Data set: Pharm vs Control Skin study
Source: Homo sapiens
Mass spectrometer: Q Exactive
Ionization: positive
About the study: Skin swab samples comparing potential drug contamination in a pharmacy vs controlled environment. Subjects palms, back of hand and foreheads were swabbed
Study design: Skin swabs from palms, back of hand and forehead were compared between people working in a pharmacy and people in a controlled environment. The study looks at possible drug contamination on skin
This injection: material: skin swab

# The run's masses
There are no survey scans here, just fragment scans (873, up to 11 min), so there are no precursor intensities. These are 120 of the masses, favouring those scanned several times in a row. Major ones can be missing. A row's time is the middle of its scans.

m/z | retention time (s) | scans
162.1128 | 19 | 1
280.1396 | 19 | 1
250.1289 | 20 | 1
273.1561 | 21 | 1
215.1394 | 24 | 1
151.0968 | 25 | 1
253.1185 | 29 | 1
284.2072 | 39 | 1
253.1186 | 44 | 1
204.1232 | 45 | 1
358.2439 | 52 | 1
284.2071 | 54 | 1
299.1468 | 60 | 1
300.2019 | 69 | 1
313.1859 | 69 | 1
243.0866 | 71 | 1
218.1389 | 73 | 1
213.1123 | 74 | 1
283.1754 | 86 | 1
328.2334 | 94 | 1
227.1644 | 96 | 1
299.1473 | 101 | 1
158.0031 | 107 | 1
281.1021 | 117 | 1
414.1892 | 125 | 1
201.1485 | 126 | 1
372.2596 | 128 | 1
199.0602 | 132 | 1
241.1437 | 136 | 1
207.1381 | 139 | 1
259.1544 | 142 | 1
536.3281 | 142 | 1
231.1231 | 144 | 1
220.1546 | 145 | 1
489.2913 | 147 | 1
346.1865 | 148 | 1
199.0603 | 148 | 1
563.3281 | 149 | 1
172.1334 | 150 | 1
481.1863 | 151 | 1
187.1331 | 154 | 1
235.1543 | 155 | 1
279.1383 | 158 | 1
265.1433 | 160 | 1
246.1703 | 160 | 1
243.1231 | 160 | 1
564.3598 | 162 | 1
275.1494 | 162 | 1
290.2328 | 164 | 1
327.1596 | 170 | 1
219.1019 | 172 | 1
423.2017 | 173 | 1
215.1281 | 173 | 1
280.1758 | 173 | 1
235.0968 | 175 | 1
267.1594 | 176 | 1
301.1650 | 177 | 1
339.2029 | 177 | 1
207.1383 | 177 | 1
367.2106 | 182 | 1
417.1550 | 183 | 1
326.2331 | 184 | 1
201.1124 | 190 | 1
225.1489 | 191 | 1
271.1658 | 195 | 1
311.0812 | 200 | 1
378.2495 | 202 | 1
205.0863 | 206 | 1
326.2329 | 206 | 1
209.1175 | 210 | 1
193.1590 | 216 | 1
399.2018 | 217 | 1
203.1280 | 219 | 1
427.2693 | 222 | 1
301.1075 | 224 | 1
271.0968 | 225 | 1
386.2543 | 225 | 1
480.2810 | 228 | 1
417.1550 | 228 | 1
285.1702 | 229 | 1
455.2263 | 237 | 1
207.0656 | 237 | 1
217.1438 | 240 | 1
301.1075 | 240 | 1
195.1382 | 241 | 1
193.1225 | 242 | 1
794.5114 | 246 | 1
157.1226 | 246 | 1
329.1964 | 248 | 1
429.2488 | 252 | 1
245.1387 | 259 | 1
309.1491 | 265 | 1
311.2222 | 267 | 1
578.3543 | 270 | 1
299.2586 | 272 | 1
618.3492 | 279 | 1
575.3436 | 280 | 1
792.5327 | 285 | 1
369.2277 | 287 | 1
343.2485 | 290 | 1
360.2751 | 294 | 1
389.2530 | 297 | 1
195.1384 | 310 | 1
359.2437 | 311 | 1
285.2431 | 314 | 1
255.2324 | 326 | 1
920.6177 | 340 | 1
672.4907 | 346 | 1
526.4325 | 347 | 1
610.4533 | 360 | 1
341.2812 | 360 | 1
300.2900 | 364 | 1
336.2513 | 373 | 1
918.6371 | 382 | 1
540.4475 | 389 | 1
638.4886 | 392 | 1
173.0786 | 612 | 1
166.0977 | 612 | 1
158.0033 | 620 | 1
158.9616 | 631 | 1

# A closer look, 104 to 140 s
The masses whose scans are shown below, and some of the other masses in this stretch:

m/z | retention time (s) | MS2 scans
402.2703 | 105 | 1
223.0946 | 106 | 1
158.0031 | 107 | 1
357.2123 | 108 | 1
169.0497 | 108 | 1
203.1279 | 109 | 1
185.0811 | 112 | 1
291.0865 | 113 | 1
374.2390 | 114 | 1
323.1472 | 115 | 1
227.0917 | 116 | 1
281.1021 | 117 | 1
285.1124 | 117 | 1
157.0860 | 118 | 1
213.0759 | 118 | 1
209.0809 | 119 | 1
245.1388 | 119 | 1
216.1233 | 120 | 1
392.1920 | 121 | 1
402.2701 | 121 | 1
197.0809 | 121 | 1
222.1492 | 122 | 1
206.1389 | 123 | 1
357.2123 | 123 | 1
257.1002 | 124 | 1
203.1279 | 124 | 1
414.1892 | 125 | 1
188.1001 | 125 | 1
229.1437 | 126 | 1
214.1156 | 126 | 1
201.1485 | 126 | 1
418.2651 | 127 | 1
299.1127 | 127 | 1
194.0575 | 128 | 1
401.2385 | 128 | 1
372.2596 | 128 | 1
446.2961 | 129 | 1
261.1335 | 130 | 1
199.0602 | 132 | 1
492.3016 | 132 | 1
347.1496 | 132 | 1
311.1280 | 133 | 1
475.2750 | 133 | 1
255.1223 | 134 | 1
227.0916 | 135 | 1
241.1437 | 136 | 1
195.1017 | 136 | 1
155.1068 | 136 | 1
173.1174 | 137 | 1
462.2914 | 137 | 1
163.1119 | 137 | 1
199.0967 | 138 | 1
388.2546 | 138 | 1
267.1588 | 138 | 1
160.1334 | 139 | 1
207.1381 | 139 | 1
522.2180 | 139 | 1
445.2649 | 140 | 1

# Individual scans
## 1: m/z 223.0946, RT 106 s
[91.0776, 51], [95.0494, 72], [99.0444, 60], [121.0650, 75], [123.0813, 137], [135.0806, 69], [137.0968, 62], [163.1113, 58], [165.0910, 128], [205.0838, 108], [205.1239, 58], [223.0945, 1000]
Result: Likely formula C10H16O4 ([M+Na]+, ion C10H16NaO4+). (p = 0.74).
Annotated peaks: 95.0494 C6H7O+ (loss of C4H9NaO3); 99.0444 C5H7O2+ (loss of C5H9NaO2); 121.0650 C8H9O+; 123.0813 C8H11O+ (loss of C2H5NaO3); 135.0806 C9H11O+; 137.0968 C9H13O+ (loss of CH3NaO3); 165.0910 C10H13O2+; 205.0838 C10H14NaO3+ (loss of H2O); 223.0945 C10H16NaO4+ precursor

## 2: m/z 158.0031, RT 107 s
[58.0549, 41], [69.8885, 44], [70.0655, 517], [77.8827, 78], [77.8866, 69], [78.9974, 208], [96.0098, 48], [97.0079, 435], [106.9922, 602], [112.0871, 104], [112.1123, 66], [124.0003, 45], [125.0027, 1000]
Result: Not annotated.

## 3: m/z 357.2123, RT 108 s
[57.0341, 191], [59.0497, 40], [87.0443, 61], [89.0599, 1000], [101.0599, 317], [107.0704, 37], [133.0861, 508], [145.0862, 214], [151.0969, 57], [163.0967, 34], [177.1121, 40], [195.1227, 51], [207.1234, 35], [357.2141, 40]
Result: Likely formula C15H32O9 ([M+H]+, ion C15H33O9+). (p = 1.00). Likely class: Glycerolipids.
Structure candidates for C15H32O9 [M+H]+, most likely first: 0.10 1,3-bis[2-[2-(2-hydroxyethoxy)ethoxy]ethoxy]propan-2-ol, OCCOCCOCCOCC(O)COCCOCCOCCO; 0.07 OCCOCCOCCOCCOCC(O)COCCOCCO (in silico); 0.83 not listed
Annotated peaks: 57.0341 C3H5O+; 59.0497 C3H7O+; 87.0443 C4H7O2+; 89.0599 C4H9O2+; 101.0599 C5H9O2+; 133.0861 C6H13O3+; 145.0862 C7H13O3+; 151.0969 C6H15O4+; 195.1227 C8H19O5+ (loss of C7H14O4); 357.2141 C15H33O9+ precursor

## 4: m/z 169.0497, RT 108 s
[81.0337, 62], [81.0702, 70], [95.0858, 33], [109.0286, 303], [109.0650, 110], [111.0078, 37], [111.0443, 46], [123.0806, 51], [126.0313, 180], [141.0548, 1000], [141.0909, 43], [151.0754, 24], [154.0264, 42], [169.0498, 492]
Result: Likely formula C8H8O4 ([M+H]+, ion C8H9O4+). (p = 0.83).
Annotated peaks: 81.0337 C5H5O+ (loss of C3H4O3); 81.0702 C6H9+ (loss of C2O4); 109.0286 C6H5O2+ (loss of C2H4O2); 111.0443 C6H7O2+ (loss of C2H2O2); 126.0313 C6H6O3+•; 141.0548 C7H9O3+ (loss of CO); 169.0498 C8H9O4+ precursor

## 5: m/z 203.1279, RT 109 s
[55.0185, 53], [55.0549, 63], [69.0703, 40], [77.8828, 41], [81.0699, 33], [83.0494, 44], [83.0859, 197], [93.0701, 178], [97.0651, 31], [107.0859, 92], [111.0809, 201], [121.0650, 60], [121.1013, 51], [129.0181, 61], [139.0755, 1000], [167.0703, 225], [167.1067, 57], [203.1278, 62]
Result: Tentatively Sebacic acid, O=C(O)CCCCCCCCC(=O)O or a related isomer (C10H18O4, [M+H]+). (p = 0.53).
Structure candidates for C10H18O4 [M+H]+, most likely first: 0.44 Sebacic acid, O=C(O)CCCCCCCCC(=O)O; 0.56 not listed
Annotated peaks: 55.0185 C3H3O+ (loss of C7H16O3); 55.0549 C4H7+ (loss of C6H12O4); 69.0703 C5H9+ (loss of C5H10O4); 83.0494 C5H7O+ (loss of C5H12O3); 83.0859 C6H11+ (loss of C4H8O4); 93.0701 C7H9+; 107.0859 C8H11+; 111.0809 C7H11O+ (loss of C3H8O3); 121.0650 C8H9O+; 121.1013 C9H13+; 139.0755 C8H11O2+; 167.1067 C10H15O2+ (loss of 2 H2O); 203.1278 C10H19O4+ precursor

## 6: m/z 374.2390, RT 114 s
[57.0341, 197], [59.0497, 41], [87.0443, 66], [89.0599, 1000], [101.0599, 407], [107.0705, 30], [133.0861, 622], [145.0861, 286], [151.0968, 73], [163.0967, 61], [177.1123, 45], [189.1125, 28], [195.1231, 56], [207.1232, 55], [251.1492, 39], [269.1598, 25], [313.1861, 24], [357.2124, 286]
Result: Tentatively 1,3-bis[2-[2-(2-hydroxyethoxy)ethoxy]ethoxy]propan-2-ol, OCCOCCOCCOCC(O)COCCOCCOCCO or a related isomer (C15H32O9, [M+NH4]+). (p = 0.51). Likely class: Glycerolipids.
Structure candidates for C15H32O9 [M+NH4]+, most likely first: 0.32 1,3-bis[2-[2-(2-hydroxyethoxy)ethoxy]ethoxy]propan-2-ol, OCCOCCOCCOCC(O)COCCOCCOCCO; 0.07 OCCOCCOCC(COCCOCCO)OCCOCCO; 0.04 OCCOCCOCCOCCOCCOCCOCC(O)CO; 0.57 not listed
Annotated peaks: 57.0341 C3H5O+; 59.0497 C3H7O+; 87.0443 C4H7O2+; 89.0599 C4H9O2+; 101.0599 C5H9O2+; 133.0861 C6H13O3+; 145.0861 C7H13O3+; 151.0968 C6H15O4+; 163.0967 C7H15O4+; 177.1123 C8H17O4+; 195.1231 C8H19O5+ (loss of C7H17NO4); 357.2124 C15H33O9+ (loss of NH3)

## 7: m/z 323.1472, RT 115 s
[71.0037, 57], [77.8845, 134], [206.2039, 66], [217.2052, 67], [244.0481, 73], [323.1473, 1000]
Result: The ion is C15H24NaO6+. This scan alone may not settle the call.

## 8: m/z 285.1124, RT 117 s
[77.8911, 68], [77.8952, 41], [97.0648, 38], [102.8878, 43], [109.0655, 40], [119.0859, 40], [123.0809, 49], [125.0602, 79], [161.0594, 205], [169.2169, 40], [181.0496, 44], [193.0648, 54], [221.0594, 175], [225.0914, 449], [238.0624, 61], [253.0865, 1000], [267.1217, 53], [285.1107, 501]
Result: Candidate ion formulas, none certain: C17H17O4+ 0.94. If right, neutral C17H16O4, [M+H]+. If C17H17O4+: fragment formulas: 253.0865 C16H13O3+, 225.0914 C15H13O2+, 221.0594 C15H9O2+, 193.0648 C14H9O+, 181.0496 C9H9O4+, 161.0594 C10H9O2+, 125.0602 C7H9O2+, 123.0809 C8H11O+, 119.0859 C9H11+, 109.0655 C7H9O+. Precursor loses CH4O to 253.0865, C2H4O2 to 225.0914.

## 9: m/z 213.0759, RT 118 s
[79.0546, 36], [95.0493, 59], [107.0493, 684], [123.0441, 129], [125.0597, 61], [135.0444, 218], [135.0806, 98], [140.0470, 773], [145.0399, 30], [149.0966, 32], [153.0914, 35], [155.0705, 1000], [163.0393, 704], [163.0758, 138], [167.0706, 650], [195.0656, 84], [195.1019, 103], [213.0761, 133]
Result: [M+H]+ of C10H12O5, probably Danielone, COc1cc(C(=O)CO)cc(OC)c1O. (p = 0.74).
Structure candidates for C10H12O5 [M+H]+, most likely first: 0.74 Danielone, COc1cc(C(=O)CO)cc(OC)c1O; 0.26 not listed
Annotated peaks: 95.0493 C6H7O+ (loss of C4H6O4); 107.0493 C7H7O+ (loss of C3H6O4); 123.0441 C7H7O2+ (loss of C3H6O3); 125.0597 C7H9O2+ (loss of C3H4O3); 135.0444 C8H7O2+ methylenedioxybenzyl or methoxybenzoyl; 135.0806 C9H11O+ (loss of CH2O4); 140.0470 C7H8O3+•; 155.0705 C8H11O3+ (*c1cc(OC)c(O)c(OC)c1); 163.0393 C9H7O3+; 167.0706 C9H11O3+ (loss of CH2O2); 195.0656 C10H11O4+ (loss of H2O); 213.0761 C10H13O5+ precursor

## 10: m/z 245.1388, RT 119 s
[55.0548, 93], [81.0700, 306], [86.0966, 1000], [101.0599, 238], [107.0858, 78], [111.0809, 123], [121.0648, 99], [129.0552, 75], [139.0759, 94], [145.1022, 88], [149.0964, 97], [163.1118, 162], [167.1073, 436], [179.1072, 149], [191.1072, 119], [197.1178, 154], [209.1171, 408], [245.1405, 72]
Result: Precursor loses 2 H2O to 209.1171, 3 H2O to 191.1072. Low-mass fragments fit 167.1073 C10H15O2+, 139.0759 C8H11O2+, 129.0552 C6H9O3+, 111.0809 C7H11O+, 107.0858 C8H11+, 101.0599 C5H9O2+, 86.0966 C5H12N+, 81.0700 C6H9+. Commonly read as 86.0966 (leucine or isoleucine immonium), though other structures fit.

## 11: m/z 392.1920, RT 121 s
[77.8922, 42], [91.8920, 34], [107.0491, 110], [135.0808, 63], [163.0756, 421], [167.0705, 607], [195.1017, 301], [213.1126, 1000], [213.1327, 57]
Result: Tentatively Dihydrosyringin, COc1cc(CCCO)cc(OC)c1OC1OC(CO)C(O)C(O)C1O or a related isomer (C17H26O9, [M+NH4]+). (p = 0.59).
Annotated peaks: 107.0491 C7H7O+; 135.0808 C9H11O+; 163.0756 C10H11O2+; 167.0705 C9H11O3+; 195.1017 C11H15O3+ (loss of C6H15NO6); 213.1126 C11H17O4+ (loss of C6H13NO5)

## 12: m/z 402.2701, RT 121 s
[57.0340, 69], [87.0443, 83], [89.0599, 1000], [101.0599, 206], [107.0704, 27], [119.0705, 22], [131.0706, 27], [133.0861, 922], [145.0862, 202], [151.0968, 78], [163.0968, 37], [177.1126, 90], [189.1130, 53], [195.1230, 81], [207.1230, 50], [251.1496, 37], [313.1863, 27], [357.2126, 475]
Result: Likely formula C17H36O9 ([M+NH4]+, ion C17H40NO9+). (p = 0.89).
Annotated peaks: 57.0340 C3H5O+; 87.0443 C4H7O2+; 89.0599 C4H9O2+; 101.0599 C5H9O2+; 133.0861 C6H13O3+; 145.0862 C7H13O3+; 151.0968 C6H15O4+; 177.1126 C8H17O4+; 189.1130 C9H17O4+; 195.1230 C8H19O5+; 207.1230 C9H19O5+; 357.2126 C15H33O9+ (loss of C2H7N)

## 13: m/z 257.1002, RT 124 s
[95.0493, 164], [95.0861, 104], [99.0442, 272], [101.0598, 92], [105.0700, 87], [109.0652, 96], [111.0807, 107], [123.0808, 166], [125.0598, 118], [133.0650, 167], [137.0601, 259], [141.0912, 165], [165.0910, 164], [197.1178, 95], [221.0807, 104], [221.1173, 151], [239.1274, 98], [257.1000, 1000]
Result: Likely formula C10H18O6 ([M+Na]+, ion C10H18NaO6+). This ion alone may not settle the call. (p = 0.86).
Annotated peaks: 95.0493 C6H7O+; 95.0861 C7H11+ (loss of C3H7NaO6); 99.0442 C5H7O2+ (loss of C5H11NaO4); 101.0598 C5H9O2+ (loss of C5H9NaO4); 105.0700 C8H9+; 109.0652 C7H9O+; 111.0807 C7H11O+ (loss of C3H7NaO5); 123.0808 C8H11O+; 125.0598 C7H9O2+; 133.0650 C9H9O+; 137.0601 C8H9O2+; 141.0912 C8H13O2+ (loss of C2H5NaO4); 165.0910 C10H13O2+; 257.1000 C10H18NaO6+ precursor

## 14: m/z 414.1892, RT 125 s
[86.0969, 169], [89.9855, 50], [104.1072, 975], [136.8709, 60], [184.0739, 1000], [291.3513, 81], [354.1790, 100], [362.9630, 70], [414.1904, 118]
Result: A weak lead: LPC 8:1;O2, C16H32NO9P, [M+H]+. (p = 0.67).
Annotated peaks: 86.0969 C5H12N+; 104.1072 C5H14NO+; 184.0739 C5H15NO4P+; 414.1904 C16H33NO9P+ precursor

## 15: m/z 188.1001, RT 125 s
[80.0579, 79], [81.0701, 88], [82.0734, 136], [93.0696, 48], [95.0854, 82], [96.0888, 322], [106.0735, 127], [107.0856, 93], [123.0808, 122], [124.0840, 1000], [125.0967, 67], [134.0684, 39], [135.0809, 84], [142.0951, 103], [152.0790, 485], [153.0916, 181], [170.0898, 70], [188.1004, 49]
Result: The ion is C9H15O4+. What was isolated is the M+1 isotope of that ion.

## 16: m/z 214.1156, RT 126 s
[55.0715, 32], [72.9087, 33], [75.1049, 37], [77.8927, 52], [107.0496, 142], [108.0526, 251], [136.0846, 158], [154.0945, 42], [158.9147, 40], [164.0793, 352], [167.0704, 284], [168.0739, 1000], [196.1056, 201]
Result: Tentative composition C11H17O4+. What was isolated is the M+1 isotope of that ion.

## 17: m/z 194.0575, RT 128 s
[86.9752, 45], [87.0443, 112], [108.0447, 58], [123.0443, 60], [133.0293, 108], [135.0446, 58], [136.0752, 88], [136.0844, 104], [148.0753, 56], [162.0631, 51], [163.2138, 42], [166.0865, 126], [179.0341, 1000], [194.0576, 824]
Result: Candidate ion formulas, none certain: C6H13NO4P+ 0.18. Low-mass fragments fit 123.0443 C7H7O2+, 108.0447 C6H6NO+, 87.0443 C4H7O2+.

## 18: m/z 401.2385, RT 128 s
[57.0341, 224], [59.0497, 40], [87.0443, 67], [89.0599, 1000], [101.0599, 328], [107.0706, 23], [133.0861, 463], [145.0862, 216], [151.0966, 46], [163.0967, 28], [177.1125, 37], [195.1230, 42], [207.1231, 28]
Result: Likely formula C17H36O10 ([M+H]+, ion C17H37O10+). (p = 1.00).
Structure candidates for C17H36O10 [M+H]+, most likely first: 0.08 OCCOCCOCCOCCOCC(O)COCCOCCOCCO (in silico); 0.03 OCCOCCOCCOCCOCC(CO)OCCOCCOCCO (in silico); 0.89 not listed
Annotated peaks: 57.0341 C3H5O+; 87.0443 C4H7O2+; 89.0599 C4H9O2+; 101.0599 C5H9O2+; 133.0861 C6H13O3+; 145.0862 C7H13O3+; 151.0966 C6H15O4+; 195.1230 C8H19O5+

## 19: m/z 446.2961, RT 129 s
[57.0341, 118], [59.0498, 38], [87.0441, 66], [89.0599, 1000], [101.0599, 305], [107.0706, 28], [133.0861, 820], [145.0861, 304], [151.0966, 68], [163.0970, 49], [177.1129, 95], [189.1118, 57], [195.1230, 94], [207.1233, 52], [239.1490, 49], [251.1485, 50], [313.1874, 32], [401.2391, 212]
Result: Likely formula C19H40O10 ([M+NH4]+, ion C19H44NO10+). (p = 0.97).
Annotated peaks: 57.0341 C3H5O+; 87.0441 C4H7O2+; 89.0599 C4H9O2+; 101.0599 C5H9O2+; 133.0861 C6H13O3+; 145.0861 C7H13O3+; 151.0966 C6H15O4+; 163.0970 C7H15O4+; 177.1129 C8H17O4+; 189.1118 C9H17O4+; 195.1230 C8H19O5+; 207.1233 C9H19O5+; 239.1490 C10H23O6+; 401.2391 C17H37O10+ (loss of C2H7N)

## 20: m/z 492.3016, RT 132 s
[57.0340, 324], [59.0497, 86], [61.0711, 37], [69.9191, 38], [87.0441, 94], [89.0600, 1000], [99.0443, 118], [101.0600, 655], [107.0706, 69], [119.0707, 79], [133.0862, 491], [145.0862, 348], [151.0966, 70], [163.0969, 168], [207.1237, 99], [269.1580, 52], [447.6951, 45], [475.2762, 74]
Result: Likely formula C20H42O12 ([M+NH4]+, ion C20H46NO12+). (p = 0.99).
Structure candidates for C20H42O12 [M+NH4]+, most likely first: 0.14 OCCOCCOCCOCC(O)COCCOCC(O)COCCOCCOCCO (in silico); 0.86 not listed
Annotated peaks: 57.0340 C3H5O+; 59.0497 C3H7O+; 87.0441 C4H7O2+; 89.0600 C4H9O2+; 99.0443 C5H7O2+; 101.0600 C5H9O2+; 107.0706 C4H11O3+; 119.0707 C5H11O3+; 133.0862 C6H13O3+; 145.0862 C7H13O3+; 151.0966 C6H15O4+; 163.0969 C7H15O4+; 207.1237 C9H19O5+; 475.2762 C20H43O12+ (loss of NH3)

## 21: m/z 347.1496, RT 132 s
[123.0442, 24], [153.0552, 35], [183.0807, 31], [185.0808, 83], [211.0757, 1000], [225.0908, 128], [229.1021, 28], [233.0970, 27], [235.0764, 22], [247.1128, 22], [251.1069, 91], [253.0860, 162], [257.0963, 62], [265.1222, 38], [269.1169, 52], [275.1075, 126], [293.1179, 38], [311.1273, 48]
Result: Tentatively Oc1ccc2cc1-c1cc(ccc1O)CC(O)C(O)CC(O)C(O)C2 or a related isomer (C19H22O6, [M+H]+). (p = 0.50).
Structure candidates for C19H22O6 [M+H]+, most likely first: 0.35 Oc1ccc2cc1-c1cc(ccc1O)CC(O)C(O)CC(O)C(O)C2; 0.11 Oc1ccc2cc1-c1cc(ccc1O)CC(O)C(O)C(O)CC(O)C2; 0.54 not listed
Annotated peaks: 185.0808 C9H13O4+ (loss of C10H10O2); 211.0757 C14H11O2+ (loss of C5H12O4); 225.0908 C15H13O2+ (loss of C4H10O4); 251.1069 C17H15O2+; 253.0860 C16H13O3+; 257.0963 C19H13O+; 269.1169 C17H17O3+ (loss of C2H6O3); 275.1075 C19H15O2+

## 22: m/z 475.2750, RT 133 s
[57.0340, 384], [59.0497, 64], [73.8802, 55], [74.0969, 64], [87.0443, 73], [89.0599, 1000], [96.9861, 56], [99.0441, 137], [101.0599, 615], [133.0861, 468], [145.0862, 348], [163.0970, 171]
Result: Comes out with scan 20, and the two masses fit one molecule, C20H42O12, as [M+NH4]+ there and [M+H]+ here. That would make the ion C20H43O12+.
Annotated peaks: 57.0340 C3H5O+; 59.0497 C3H7O+; 87.0443 C4H7O2+; 89.0599 C4H9O2+; 99.0441 C5H7O2+; 101.0599 C5H9O2+; 133.0861 C6H13O3+; 145.0862 C7H13O3+; 163.0970 C7H15O4+

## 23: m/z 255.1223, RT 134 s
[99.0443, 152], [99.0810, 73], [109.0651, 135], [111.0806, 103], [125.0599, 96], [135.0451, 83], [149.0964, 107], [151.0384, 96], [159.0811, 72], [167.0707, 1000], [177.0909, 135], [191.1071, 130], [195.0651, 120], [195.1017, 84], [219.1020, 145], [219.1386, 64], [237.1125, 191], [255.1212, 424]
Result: Tentative composition C13H19O5+. This scan alone may not settle the call. (p = 0.73).
Annotated peaks: 99.0443 C5H7O2+ (loss of C8H12O3); 99.0810 C6H11O+ (loss of C7H8O4); 109.0651 C7H9O+ (loss of C6H10O4); 111.0806 C7H11O+ (loss of C6H8O4); 125.0599 C7H9O2+ (loss of C6H10O3); 135.0451 C8H7O2+ (loss of C5H12O3); 149.0964 C10H13O+ (loss of C3H6O4); 151.0384 C8H7O3+ (loss of C5H12O2); 159.0811 C11H11O+; 167.0707 C9H11O3+ (loss of C4H8O2); 177.0909 C11H13O2+ (loss of C2H6O3); 191.1071 C12H15O2+ (loss of CH2O2 + H2O); 195.0651 C10H11O4+ (loss of C3H8O); 195.1017 C11H15O3+ (loss of C2H4O2); 219.1020 C13H15O3+ (loss of 2 H2O); 237.1125 C13H17O4+ (loss of H2O); 255.1212 C13H19O5+ precursor

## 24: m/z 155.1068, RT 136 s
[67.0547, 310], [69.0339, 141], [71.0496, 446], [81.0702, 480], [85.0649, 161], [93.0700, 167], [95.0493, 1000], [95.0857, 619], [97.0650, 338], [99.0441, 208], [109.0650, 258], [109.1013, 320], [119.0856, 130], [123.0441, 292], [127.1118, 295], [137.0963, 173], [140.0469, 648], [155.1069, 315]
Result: Likely formula C9H14O2 ([M+H]+, ion C9H15O2+). (p = 0.82).
Annotated peaks: 67.0547 C5H7+ (loss of C4H8O2); 69.0339 C4H5O+ (loss of C5H10O); 71.0496 C4H7O+ (loss of C5H8O); 81.0702 C6H9+ (loss of C3H6O2); 85.0649 C5H9O+ (loss of C4H6O); 93.0700 C7H9+ (loss of C2H6O2); 95.0493 C6H7O+ (loss of C3H8O); 95.0857 C7H11+ (loss of C2H4O2); 97.0650 C6H9O+ (loss of C3H6O); 99.0441 C5H7O2+ (loss of C4H8); 109.0650 C7H9O+ (loss of C2H6O); 109.1013 C8H13+ (loss of CH2O2); 119.0856 C9H11+ (loss of 2 H2O); 127.1118 C8H15O+ (loss of CO); 137.0963 C9H13O+ (loss of H2O); 155.1069 C9H15O2+ precursor

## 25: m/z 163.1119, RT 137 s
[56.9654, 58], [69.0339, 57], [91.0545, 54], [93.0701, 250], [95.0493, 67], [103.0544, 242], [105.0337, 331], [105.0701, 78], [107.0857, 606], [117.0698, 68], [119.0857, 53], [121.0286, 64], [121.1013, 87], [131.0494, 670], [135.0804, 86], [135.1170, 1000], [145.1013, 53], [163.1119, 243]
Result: The ion is C11H15O+. (p = 1.00).
Annotated peaks: 69.0339 C4H5O+ (loss of C7H10); 91.0545 C7H7+ (loss of C4H8O); 93.0701 C7H9+ (loss of C4H6O); 95.0493 C6H7O+ (loss of C5H8); 103.0544 C8H7+ (loss of C3H8O); 105.0337 C7H5O+ (loss of C4H10); 105.0701 C8H9+ (loss of C3H6O); 107.0857 C8H11+ (loss of C3H4O); 117.0698 C9H9+ (loss of C2H6O); 119.0857 C9H11+ (loss of C2H4O); 121.1013 C9H13+ (loss of C2H2O); 135.0804 C9H11O+ (loss of C2H4); 135.1170 C10H15+ (loss of CO); 145.1013 C11H13+ (loss of H2O); 163.1119 C11H15O+ precursor

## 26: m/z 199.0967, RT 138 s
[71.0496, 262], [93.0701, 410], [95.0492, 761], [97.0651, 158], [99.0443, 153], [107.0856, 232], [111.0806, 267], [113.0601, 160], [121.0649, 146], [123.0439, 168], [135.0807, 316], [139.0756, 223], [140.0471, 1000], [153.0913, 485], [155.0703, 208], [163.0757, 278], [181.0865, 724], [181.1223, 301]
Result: The ion is C10H15O4+. This scan alone may not settle the call. (p = 0.98).
Annotated peaks: 71.0496 C4H7O+ (loss of C6H8O3); 93.0701 C7H9+ (loss of C3H6O4); 95.0492 C6H7O+ (loss of C4H8O3); 97.0651 C6H9O+ (loss of C4H6O3); 99.0443 C5H7O2+ (loss of C5H8O2); 107.0856 C8H11+ (loss of C2H4O4); 111.0806 C7H11O+ (loss of C3H4O3); 113.0601 C6H9O2+ (loss of C4H6O2); 121.0649 C8H9O+ (loss of C2H6O3); 123.0439 C7H7O2+ (loss of C3H8O2); 135.0807 C9H11O+ (loss of CH2O2 + H2O); 139.0756 C8H11O2+ (loss of C2H4O2); 140.0471 C7H8O3+•; 153.0913 C9H13O2+ (loss of CH2O2); 155.0703 C8H11O3+ (loss of C2H4O); 163.0757 C10H11O2+ (loss of 2 H2O); 181.0865 C10H13O3+ (loss of H2O)

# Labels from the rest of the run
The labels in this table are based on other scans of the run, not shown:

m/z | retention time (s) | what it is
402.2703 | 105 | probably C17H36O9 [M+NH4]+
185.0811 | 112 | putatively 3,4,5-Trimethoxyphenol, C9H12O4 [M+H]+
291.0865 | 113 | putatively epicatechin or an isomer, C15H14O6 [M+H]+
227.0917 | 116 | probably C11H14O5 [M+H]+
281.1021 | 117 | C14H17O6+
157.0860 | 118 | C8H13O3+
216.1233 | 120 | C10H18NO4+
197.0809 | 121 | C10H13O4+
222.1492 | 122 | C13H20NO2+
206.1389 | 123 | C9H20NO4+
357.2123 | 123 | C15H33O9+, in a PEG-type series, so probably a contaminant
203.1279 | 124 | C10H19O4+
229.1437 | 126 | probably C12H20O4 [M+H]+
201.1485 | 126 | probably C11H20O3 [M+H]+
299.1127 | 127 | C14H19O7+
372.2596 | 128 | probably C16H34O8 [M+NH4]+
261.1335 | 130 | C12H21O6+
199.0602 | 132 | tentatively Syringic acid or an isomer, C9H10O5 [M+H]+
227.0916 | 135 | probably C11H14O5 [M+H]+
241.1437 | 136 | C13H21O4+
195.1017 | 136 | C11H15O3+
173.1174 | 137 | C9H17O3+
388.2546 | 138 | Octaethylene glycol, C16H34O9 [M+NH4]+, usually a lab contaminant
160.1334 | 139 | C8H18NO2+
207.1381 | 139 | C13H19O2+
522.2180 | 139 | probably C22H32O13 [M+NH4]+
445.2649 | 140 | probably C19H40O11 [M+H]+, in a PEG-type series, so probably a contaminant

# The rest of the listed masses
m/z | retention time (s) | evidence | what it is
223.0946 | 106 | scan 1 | probably C10H16O4 [M+Na]+
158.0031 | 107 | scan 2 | unlabelled
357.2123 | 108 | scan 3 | probably C15H32O9 [M+H]+, in a PEG-type series, so probably a contaminant
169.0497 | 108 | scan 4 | probably C8H8O4 [M+H]+
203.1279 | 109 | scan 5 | tentatively Sebacic acid or an isomer, C10H18O4 [M+H]+
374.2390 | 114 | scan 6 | tentatively 1,3-bis[2-[2-(2-hydroxyethoxy)ethoxy]ethoxy]propan-2-ol or an isomer, C15H32O9 [M+NH4]+, usually a lab contaminant
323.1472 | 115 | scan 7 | probably C15H24NaO6+
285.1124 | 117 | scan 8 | unlabelled
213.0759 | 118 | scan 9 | likely Danielone, C10H12O5 [M+H]+
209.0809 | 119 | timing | probably [M+H-H2O]+ of the molecule that gives 227.0917 (C11H14O5)
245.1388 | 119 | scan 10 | unlabelled
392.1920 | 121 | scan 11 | tentatively Dihydrosyringin or an isomer, C17H26O9 [M+NH4]+
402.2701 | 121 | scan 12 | probably C17H36O9 [M+NH4]+, in a PEG-type series, so probably a contaminant
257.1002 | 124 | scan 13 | probably C10H18O6 [M+Na]+
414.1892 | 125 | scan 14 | tentatively LPC 8:1;O2, C16H32NO9P [M+H]+
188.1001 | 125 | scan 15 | perhaps an isotope peak of C9H15O4+
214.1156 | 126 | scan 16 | perhaps an isotope peak of C11H17O4+
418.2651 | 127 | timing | probably [M+NH4]+ of the molecule that gives 401.2385 (C17H36O10), in a PEG-type series, so probably a contaminant
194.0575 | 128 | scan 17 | unlabelled
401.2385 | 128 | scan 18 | probably C17H36O10 [M+H]+, in a PEG-type series, so probably a contaminant
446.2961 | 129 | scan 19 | probably C19H40O10 [M+NH4]+, in a PEG-type series, so probably a contaminant
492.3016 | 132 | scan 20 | probably C20H42O12 [M+NH4]+, in a PEG-type series, so probably a contaminant
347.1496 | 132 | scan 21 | tentatively Oc1ccc2cc1-c1cc(ccc1O)CC(O)C(O)CC(O)C(O)C2 or an isomer, C19H22O6 [M+H]+
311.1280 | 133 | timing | probably [M+H-2H2O]+ of the molecule that gives 347.1496 (tentatively Oc1ccc2cc1-c1cc(ccc1O)CC(O)C(O)CC(O)C(O)C2 or an isomer)
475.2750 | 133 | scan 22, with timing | probably [M+H]+ of the molecule that gives 492.3016 (C20H42O12), in a PEG-type series, so probably a contaminant
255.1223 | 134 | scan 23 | tentatively C13H19O5+
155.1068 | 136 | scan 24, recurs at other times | probably C9H14O2 [M+H]+ (perhaps background, or a peak's tail)
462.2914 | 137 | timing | probably [M+NH4]+ of the molecule that gives 445.2649 (C19H40O11), in a PEG-type series, so probably a contaminant
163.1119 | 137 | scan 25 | C11H15O+
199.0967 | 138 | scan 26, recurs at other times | probably C10H15O4+ (perhaps background, or a peak's tail)
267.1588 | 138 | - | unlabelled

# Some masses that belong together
- At 116 s, 2 masses probably come from one molecule, C11H14O5: 227.0917 [M+H]+ and 209.0809 [M+H-H2O]+.
- At 128 s, 2 masses probably come from one molecule, C17H36O10, in a PEG-type series, so probably a contaminant: 401.2385 [M+H]+ and 418.2651 [M+NH4]+.
- At 132 s, 2 masses probably come from one molecule, C20H42O12, in a PEG-type series, so probably a contaminant: 492.3016 [M+NH4]+ and 475.2750 [M+H]+.
- At 132 s, 2 masses probably come from one molecule, tentatively Oc1ccc2cc1-c1cc(ccc1O)CC(O)C(O)CC(O)C(O)C2 or an isomer (C19H22O6): 347.1496 [M+H]+ and 311.1280 [M+H-2H2O]+.
- At 140 s, 2 masses probably come from one molecule, C19H40O11, in a PEG-type series, so probably a contaminant: 445.2649 [M+H]+ and 462.2914 [M+NH4]+.